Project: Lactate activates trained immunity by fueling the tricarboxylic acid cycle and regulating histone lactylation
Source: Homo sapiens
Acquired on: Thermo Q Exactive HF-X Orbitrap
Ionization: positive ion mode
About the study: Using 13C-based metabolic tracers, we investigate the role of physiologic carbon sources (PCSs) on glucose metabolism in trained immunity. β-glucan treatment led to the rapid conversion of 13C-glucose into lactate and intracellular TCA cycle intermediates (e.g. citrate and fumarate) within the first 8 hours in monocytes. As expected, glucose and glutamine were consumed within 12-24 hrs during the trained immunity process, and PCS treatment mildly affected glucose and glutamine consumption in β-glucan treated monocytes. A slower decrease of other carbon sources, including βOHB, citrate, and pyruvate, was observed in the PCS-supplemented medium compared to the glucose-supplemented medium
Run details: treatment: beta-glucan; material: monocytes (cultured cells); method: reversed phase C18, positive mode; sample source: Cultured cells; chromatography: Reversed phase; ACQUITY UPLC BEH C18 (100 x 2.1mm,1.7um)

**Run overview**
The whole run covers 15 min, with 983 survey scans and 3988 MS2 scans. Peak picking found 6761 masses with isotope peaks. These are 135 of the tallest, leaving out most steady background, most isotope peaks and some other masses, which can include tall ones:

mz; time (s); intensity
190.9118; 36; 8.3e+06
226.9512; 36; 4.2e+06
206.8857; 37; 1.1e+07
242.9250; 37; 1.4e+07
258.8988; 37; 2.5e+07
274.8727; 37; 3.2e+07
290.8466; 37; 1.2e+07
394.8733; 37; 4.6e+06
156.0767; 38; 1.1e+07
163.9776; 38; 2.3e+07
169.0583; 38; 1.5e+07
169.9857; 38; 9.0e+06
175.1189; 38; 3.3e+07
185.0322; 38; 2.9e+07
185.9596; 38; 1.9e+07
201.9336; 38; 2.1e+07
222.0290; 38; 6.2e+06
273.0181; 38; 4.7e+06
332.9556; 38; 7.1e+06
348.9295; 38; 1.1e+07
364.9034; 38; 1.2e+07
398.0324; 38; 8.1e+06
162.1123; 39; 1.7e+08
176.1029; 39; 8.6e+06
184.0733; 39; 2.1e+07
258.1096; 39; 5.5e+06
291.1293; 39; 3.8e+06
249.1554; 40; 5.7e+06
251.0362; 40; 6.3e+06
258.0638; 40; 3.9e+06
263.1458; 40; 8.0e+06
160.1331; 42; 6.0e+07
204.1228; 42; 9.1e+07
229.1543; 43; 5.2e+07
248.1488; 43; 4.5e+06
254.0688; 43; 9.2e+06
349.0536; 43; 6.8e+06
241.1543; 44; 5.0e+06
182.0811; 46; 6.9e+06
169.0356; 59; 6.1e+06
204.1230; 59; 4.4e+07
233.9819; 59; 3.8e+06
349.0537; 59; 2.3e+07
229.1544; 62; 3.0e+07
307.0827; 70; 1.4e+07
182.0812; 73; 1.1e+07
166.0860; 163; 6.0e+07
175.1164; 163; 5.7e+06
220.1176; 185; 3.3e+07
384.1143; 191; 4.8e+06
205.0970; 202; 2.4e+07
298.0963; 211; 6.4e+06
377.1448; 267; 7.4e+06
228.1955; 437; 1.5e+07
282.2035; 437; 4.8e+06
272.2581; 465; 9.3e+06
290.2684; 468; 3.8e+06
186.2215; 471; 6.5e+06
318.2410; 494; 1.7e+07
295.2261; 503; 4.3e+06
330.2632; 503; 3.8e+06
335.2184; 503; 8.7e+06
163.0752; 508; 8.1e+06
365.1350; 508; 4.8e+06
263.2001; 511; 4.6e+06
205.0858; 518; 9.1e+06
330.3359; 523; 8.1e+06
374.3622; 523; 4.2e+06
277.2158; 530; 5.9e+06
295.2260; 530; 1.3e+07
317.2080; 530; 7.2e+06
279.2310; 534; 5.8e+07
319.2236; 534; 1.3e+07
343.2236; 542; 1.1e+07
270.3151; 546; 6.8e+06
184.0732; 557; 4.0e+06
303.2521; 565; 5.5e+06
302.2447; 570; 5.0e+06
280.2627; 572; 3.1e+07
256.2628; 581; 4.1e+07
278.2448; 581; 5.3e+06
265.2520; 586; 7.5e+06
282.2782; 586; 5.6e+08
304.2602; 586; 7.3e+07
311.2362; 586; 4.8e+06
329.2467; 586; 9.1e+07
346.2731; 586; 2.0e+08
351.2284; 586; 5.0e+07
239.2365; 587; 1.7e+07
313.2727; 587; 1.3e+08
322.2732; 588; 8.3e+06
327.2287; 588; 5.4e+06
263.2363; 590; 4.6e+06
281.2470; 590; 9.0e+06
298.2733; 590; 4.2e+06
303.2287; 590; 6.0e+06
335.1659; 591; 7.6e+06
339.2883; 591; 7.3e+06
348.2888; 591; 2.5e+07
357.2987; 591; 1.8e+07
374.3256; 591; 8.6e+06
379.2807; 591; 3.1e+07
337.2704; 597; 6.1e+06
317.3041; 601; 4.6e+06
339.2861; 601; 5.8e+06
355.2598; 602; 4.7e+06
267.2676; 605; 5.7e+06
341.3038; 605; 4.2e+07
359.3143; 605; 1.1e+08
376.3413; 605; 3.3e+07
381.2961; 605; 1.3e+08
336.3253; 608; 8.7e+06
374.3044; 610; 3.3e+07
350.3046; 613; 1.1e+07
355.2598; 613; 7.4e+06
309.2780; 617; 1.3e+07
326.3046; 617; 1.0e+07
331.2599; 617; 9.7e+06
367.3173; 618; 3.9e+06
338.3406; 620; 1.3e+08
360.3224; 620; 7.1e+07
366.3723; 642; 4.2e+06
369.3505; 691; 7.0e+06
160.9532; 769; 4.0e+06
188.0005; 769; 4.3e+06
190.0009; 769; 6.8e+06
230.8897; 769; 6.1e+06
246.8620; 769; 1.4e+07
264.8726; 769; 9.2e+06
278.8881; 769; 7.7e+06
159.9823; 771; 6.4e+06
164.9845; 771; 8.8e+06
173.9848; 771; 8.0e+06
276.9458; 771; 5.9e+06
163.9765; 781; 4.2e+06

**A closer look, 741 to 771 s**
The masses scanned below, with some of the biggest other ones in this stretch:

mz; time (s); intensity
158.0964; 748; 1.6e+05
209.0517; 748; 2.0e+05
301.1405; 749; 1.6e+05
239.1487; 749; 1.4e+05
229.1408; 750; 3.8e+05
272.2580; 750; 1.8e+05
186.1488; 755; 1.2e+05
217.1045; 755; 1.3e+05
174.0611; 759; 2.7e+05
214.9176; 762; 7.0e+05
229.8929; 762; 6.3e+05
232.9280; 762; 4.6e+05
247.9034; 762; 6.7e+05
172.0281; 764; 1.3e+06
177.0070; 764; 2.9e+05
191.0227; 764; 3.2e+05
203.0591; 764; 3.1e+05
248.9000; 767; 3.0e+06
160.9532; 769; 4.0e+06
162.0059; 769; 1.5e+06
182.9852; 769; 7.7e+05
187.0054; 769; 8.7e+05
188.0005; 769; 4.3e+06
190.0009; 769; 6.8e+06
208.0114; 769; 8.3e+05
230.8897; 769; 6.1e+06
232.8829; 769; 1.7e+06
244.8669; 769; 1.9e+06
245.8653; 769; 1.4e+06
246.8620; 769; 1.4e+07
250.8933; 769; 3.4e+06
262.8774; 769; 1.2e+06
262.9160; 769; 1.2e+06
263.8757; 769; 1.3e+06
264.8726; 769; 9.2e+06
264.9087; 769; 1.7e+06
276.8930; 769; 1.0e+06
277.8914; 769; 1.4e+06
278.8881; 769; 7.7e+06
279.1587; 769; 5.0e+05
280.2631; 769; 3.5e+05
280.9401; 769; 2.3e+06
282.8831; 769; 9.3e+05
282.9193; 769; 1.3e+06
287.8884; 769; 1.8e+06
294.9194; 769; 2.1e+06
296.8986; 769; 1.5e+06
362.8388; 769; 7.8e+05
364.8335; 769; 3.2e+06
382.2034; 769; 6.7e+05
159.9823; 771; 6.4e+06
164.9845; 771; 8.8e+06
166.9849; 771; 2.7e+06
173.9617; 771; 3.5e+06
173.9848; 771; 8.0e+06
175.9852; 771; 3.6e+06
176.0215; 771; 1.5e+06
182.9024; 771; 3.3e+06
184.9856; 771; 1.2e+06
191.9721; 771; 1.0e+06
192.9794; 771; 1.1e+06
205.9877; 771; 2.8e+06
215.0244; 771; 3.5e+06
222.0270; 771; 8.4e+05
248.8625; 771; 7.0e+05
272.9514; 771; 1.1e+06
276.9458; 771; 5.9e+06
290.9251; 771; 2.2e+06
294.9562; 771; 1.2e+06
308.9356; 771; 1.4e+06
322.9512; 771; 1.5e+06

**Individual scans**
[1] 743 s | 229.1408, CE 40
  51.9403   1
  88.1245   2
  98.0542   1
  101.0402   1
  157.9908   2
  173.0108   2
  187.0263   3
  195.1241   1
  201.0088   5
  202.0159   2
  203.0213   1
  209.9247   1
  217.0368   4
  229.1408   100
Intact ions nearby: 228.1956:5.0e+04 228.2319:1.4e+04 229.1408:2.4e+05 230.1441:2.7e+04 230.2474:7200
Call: Tentative composition C10H22NaO4+. Another ion of the same compound would help confirm this.

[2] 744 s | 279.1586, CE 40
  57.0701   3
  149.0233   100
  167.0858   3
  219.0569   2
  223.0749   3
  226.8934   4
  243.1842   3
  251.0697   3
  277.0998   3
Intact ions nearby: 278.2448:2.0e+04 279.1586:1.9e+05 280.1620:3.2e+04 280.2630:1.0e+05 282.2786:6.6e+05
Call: Ion C16H23O4+, likely [M+H]+ of C16H22O4; structure open. Confidence 0.78.
Ranked candidates for C16H22O4 [M+H]+:
- Diisobutyl phthalate, CC(C)COC(=O)c1ccccc1C(=O)OCC(C)C 14%
- Dibutyl phthalate, CCCCOC(=O)c1ccccc1C(=O)OCCCC 7%
- none of these 79%
Peaks:
- 149.0233: C8H5O3+

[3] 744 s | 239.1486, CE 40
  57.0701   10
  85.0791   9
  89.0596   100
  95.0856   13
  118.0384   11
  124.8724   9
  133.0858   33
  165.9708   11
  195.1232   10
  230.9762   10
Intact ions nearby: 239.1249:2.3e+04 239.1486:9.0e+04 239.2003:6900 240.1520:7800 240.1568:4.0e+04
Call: Likely pentaethylene glycol, OCCOCCOCCOCCOCCO (C10H22O6, [M+H]+). Confidence 0.75.
Ranked candidates for C10H22O6 [M+H]+:
- pentaethylene glycol, OCCOCCOCCOCCOCCO 75%
- none of these 25%
Peaks:
- 57.0701: C4H9+
- 89.0596: C4H9O2+ (piece *CCOCCO)
- 95.0856: C7H11+
- 133.0858: C6H13O3+ (piece *CCOCCOCCO)
- 195.1232: C8H19O5+ (C2H4O lost)

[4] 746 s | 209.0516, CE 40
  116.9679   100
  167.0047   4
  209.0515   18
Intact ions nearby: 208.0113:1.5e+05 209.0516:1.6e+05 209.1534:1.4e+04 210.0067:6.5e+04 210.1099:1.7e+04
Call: Likely inorganic or metal-containing ion. Confidence 0.80.

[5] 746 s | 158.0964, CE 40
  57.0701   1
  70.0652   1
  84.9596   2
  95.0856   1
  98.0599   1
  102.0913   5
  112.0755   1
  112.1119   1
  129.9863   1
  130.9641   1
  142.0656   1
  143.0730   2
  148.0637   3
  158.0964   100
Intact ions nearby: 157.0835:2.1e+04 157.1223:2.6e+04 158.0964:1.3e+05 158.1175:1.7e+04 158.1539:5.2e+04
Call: Tentative composition C11H12N+. This spectrum alone may not be enough to confirm it.

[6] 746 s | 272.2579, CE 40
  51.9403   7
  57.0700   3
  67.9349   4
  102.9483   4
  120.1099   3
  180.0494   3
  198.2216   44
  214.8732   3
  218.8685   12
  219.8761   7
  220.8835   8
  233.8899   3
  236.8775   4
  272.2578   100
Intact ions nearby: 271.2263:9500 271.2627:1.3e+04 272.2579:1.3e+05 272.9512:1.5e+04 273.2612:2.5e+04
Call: Ion C16H34NO2+, likely [M+H]+ of C16H33NO2; structure open. Confidence 0.86.
Ranked candidates for C16H33NO2 [M+H]+:
- 3-(dodecylamino)-2-methylpropanoic acid, CCCCCCCCCCCCNCC(C)C(=O)O 10%
- none of these 90%
Peaks:
- 57.0700: C4H9+
- 198.2216: C13H28N+ (C3H6O2 lost)
- 272.2578: C16H34NO2+ (precursor)

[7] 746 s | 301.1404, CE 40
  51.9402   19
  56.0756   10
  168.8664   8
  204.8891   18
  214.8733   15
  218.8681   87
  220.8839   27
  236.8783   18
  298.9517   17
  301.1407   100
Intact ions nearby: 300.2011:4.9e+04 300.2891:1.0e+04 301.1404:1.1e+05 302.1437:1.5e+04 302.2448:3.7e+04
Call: Ion formula C16H22NaO4+; adduct and structure open. Another ion of the same compound would help confirm this. Much of the strong signal is not assigned to this ion.

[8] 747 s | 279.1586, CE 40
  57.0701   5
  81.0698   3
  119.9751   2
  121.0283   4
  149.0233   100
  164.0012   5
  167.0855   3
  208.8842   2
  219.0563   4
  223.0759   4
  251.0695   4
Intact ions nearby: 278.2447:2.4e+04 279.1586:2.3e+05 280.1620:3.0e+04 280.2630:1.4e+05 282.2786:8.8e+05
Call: [M+H]+ of C16H22O4; probably Dibutyl phthalate, CCCCOC(=O)c1ccccc1C(=O)OCCCC or a near isomer. Confidence 0.79. Class: Benzene and substituted derivatives.
Peaks:
- 57.0701: C4H9+
- 121.0283: C7H5O2+
- 149.0233: C8H5O3+

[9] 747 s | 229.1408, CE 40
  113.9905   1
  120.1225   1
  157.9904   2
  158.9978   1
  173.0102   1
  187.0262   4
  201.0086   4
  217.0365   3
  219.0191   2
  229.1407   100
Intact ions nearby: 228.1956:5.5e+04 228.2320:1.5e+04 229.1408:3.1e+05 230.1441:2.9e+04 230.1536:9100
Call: Ion formula C10H22NaO4+; adduct and structure open. Another ion of the same compound would help confirm this.

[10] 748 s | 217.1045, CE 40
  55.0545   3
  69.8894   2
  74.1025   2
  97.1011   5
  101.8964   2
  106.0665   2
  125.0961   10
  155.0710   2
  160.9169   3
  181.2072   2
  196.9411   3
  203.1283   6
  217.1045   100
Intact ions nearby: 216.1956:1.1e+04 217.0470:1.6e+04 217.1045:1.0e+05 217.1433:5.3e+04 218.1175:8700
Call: Fragments with one fitting formula: 55.0545 C4H7+. The spectrum may be mixed.

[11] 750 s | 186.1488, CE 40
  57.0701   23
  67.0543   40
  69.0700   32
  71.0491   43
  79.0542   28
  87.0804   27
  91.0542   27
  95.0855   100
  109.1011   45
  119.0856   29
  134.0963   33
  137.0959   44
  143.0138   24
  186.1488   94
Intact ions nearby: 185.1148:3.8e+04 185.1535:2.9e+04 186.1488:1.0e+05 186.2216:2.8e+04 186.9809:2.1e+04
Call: Ion C10H20NO2+, likely [M+H]+ of C10H19NO2; structure open. Confidence 0.78.
Ranked candidates for C10H19NO2 [M+H]+:
- methyl 2-[1-(aminomethyl)cyclohexyl]acetate, COC(=O)CC1(CN)CCCCC1 26%
- Atagabalin, CC1CC(CN)(CC(=O)O)CC1C 6%
- none of these 68%
Peaks:
- 57.0701: C4H9+
- 67.0543: C5H7+
- 69.0700: C5H9+
- 71.0491: C4H7O+
- 79.0542: C6H7+
- 87.0804: C5H11O+ (C5H9NO lost)
- 91.0542: C7H7+
- 95.0855: C7H11+ (C3H9NO2 lost)
- 109.1011: C8H13+ (C2H7NO2 lost)
- 119.0856: C9H11+
- 134.0963: C9H12N+
- 137.0959: C9H13O+
- 186.1488: C10H20NO2+ (precursor)

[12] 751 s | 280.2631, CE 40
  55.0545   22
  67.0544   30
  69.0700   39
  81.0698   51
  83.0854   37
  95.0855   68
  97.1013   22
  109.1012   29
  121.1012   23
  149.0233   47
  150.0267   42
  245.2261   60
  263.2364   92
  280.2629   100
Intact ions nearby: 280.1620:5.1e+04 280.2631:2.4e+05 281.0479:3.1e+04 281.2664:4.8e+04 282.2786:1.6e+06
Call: Tentatively the lipid FA 18:2 amide (C18H33NO, [M+H]+). Confidence 0.64.
Peaks:
- 55.0545: C4H7+
- 67.0544: C5H7+
- 69.0700: C5H9+
- 81.0698: C6H9+
- 83.0854: C6H11+
- 95.0855: C7H11+
- 97.1013: C7H13+
- 109.1012: C8H13+
- 121.1012: C9H13+
- 245.2261: C18H29+ (H2O + NH3 lost)
- 263.2364: C18H31O+ (NH3 lost)
- 280.2629: C18H34NO+ (precursor)

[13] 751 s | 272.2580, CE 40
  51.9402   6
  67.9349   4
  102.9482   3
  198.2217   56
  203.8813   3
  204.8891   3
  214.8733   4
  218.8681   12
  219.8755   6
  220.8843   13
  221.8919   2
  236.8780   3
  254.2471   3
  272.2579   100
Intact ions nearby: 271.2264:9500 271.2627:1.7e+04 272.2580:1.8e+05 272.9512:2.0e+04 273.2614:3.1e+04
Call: Ion C16H34NO2+, likely [M+H]+ of C16H33NO2; structure open. Confidence 0.88.
Ranked candidates for C16H33NO2 [M+H]+:
- 3-(dodecylamino)-2-methylpropanoic acid, CCCCCCCCCCCCNCC(C)C(=O)O 10%
- none of these 90%
Peaks:
- 198.2217: C13H28N+ (C3H6O2 lost)
- 254.2471: C16H32NO+ (H2O lost)
- 272.2579: C16H34NO2+ (precursor)

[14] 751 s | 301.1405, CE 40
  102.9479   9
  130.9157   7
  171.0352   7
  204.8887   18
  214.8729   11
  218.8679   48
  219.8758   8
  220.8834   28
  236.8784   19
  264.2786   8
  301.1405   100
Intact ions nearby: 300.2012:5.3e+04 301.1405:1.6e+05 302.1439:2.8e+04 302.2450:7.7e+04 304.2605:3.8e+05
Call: Ion formula C16H22NaO4+; adduct and structure open. Another ion of the same compound would help confirm this. Much of the strong signal is not assigned to this ion.

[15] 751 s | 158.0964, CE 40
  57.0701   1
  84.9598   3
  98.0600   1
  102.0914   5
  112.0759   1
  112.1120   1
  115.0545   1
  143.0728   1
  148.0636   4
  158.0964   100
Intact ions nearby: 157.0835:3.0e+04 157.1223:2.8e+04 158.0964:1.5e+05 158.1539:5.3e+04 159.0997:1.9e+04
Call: Tentative composition C11H12N+. This spectrum alone may not be enough to confirm it.

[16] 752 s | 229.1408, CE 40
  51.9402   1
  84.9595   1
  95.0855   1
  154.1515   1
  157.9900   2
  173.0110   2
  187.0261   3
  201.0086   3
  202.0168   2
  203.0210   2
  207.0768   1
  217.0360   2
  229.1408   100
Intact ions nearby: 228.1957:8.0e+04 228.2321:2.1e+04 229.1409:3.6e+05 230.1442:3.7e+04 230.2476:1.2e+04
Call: Ion formula C10H22NaO4+; adduct and structure open. Another ion of the same compound would help confirm this.

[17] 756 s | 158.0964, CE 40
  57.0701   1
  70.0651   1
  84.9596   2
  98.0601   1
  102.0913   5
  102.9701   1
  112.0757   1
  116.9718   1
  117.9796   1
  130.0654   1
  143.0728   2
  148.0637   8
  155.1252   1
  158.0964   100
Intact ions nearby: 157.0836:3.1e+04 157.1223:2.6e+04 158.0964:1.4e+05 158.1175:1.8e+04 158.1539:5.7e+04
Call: Tentative composition C11H12N+. This spectrum alone may not be enough to confirm it.

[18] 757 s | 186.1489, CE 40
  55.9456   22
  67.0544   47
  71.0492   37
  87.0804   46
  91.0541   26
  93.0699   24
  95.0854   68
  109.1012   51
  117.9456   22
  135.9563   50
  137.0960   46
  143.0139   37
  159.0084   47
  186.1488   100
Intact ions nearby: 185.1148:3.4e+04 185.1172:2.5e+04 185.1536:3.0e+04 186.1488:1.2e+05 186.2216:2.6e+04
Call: Ion C10H20NO2+, likely [M+H]+ of C10H19NO2; structure open. Confidence 0.77.
Ranked candidates for C10H19NO2 [M+H]+:
- methyl 2-[1-(aminomethyl)cyclohexyl]acetate, COC(=O)CC1(CN)CCCCC1 26%
- Atagabalin, CC1CC(CN)(CC(=O)O)CC1C 6%
- none of these 68%
Peaks:
- 67.0544: C5H7+
- 71.0492: C4H7O+
- 87.0804: C5H11O+ (C5H9NO lost)
- 91.0541: C7H7+
- 93.0699: C7H9+
- 95.0854: C7H11+ (C3H9NO2 lost)
- 109.1012: C8H13+ (C2H7NO2 lost)
- 137.0960: C9H13O+
- 186.1488: C10H20NO2+ (precursor)

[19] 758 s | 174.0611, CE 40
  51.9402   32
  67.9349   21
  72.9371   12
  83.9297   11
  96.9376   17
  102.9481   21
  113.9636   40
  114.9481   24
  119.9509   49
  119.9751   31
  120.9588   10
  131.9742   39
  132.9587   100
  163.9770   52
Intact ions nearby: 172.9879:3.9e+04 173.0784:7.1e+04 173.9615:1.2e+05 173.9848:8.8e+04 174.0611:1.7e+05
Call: Tentative composition C4H16NO2S2+. Another ion of the same compound would help confirm this. Much of the strong signal is not assigned to this ion. The spectrum may be mixed.

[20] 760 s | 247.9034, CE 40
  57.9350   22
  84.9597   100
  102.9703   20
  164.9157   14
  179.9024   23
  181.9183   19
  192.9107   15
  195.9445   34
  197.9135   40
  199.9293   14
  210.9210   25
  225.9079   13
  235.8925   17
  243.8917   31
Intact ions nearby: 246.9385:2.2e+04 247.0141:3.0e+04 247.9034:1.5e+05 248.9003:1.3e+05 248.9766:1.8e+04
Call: Likely inorganic or metal-containing ion. Confidence 0.65.

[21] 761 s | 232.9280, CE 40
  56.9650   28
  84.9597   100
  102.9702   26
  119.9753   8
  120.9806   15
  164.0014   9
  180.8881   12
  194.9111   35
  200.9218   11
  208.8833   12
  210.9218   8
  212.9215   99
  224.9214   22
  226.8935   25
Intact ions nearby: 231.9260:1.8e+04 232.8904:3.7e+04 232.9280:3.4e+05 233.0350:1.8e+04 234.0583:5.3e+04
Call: Likely inorganic or metal-containing ion. Confidence 0.65.

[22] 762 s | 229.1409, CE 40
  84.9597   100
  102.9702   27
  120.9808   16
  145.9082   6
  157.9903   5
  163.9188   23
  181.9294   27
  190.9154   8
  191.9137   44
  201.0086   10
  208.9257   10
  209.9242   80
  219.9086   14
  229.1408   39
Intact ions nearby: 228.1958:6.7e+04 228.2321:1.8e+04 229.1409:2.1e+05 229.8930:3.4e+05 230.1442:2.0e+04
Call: Ion formula C10H22NaO4+; adduct and structure open. Another ion of the same compound would help confirm this. Much of the strong signal is not assigned to this ion.

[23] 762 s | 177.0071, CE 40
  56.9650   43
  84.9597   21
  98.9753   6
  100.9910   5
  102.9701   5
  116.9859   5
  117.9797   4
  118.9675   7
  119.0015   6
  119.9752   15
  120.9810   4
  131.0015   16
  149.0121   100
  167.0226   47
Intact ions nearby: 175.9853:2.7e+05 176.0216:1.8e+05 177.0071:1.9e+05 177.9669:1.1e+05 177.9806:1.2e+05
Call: Probably not a sample metabolite as such: calcium adduct ion, CaC5H8NO2Na+. Confidence 0.93.

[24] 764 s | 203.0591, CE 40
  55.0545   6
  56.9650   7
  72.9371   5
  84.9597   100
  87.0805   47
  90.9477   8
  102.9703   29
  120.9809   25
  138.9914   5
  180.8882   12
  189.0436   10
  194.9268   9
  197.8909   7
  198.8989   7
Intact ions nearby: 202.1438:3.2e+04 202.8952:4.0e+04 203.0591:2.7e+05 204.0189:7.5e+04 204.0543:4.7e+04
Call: Fragments with one fitting formula: 87.0805 C5H11O+, 55.0545 C4H7+.

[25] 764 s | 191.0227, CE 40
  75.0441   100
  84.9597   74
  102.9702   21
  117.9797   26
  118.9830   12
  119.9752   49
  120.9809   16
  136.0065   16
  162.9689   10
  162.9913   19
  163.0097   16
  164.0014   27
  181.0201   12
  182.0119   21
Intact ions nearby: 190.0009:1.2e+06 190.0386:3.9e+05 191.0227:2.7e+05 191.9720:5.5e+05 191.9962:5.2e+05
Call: Mass differences fit C2H4 to 162.9913. Fragments with one fitting formula: 75.0441 C3H7O2+.

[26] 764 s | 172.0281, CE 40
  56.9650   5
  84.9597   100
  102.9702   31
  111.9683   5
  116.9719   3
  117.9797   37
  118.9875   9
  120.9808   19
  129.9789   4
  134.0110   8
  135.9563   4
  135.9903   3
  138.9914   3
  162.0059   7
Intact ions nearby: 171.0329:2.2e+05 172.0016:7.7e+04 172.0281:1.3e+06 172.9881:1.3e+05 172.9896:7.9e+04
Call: Likely inorganic or metal-containing ion. Confidence 0.80.

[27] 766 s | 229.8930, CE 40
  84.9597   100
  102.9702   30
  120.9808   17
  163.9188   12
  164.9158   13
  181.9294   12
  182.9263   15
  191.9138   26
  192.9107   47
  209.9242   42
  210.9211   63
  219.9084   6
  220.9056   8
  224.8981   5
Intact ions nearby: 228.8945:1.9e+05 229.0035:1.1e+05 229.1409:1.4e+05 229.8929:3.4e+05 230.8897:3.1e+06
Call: Likely inorganic or metal-containing ion. Confidence 0.80.

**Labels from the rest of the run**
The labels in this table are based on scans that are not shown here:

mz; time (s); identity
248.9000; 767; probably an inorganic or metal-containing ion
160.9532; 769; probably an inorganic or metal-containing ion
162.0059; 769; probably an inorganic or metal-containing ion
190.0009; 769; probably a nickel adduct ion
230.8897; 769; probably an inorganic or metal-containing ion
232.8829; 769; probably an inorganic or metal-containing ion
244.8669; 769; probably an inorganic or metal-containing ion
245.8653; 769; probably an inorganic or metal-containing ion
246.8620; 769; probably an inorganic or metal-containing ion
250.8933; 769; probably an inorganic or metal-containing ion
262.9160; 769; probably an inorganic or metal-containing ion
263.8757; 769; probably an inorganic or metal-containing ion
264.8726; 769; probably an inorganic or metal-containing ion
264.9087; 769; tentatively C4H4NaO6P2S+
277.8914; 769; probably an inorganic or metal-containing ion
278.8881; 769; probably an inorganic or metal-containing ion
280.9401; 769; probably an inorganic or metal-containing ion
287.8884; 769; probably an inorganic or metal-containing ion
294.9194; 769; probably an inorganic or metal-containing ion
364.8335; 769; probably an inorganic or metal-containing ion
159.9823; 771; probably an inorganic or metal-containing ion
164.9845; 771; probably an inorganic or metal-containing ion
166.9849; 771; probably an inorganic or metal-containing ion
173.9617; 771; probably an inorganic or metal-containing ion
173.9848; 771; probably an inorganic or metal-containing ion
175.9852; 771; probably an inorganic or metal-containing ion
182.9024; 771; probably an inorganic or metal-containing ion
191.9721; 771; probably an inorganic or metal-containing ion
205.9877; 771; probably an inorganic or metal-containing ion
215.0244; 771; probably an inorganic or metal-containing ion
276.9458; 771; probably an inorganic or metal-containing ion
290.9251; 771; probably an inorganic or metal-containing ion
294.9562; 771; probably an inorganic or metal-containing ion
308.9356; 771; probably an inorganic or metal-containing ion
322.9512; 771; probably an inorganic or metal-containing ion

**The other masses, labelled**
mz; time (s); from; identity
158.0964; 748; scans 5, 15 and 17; tentatively C11H12N+
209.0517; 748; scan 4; probably an inorganic or metal-containing ion
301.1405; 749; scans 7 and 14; probably C16H22NaO4+ (the spectrum may be mixed)
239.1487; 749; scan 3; likely pentaethylene glycol, C10H22O6 [M+H]+, usually a lab contaminant
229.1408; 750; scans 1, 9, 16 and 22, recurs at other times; tentatively C10H22NaO4+ (perhaps background, or a peak's tail)
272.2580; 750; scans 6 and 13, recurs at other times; probably C16H33NO2 [M+H]+ (perhaps background, or a peak's tail)
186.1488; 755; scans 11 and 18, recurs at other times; probably C10H19NO2 [M+H]+ (perhaps background, or a peak's tail)
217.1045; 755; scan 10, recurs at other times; no label (perhaps background, or a peak's tail)
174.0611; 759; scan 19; tentatively C4H16NO2S2+ (the spectrum may be mixed)
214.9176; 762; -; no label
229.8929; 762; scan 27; probably an inorganic or metal-containing ion
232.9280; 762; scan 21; probably an inorganic or metal-containing ion
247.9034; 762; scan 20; probably an inorganic or metal-containing ion
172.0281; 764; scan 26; probably an inorganic or metal-containing ion
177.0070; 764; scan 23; probably a calcium adduct ion
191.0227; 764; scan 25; no label
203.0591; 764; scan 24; no label
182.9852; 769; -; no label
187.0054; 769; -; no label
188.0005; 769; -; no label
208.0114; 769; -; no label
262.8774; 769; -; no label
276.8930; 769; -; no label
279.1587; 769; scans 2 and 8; likely Dibutyl phthalate or an isomer, C16H22O4 [M+H]+, usually a lab contaminant
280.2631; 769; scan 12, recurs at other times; tentatively FA 18:2 amide, C18H33NO [M+H]+ (perhaps background, or a peak's tail)
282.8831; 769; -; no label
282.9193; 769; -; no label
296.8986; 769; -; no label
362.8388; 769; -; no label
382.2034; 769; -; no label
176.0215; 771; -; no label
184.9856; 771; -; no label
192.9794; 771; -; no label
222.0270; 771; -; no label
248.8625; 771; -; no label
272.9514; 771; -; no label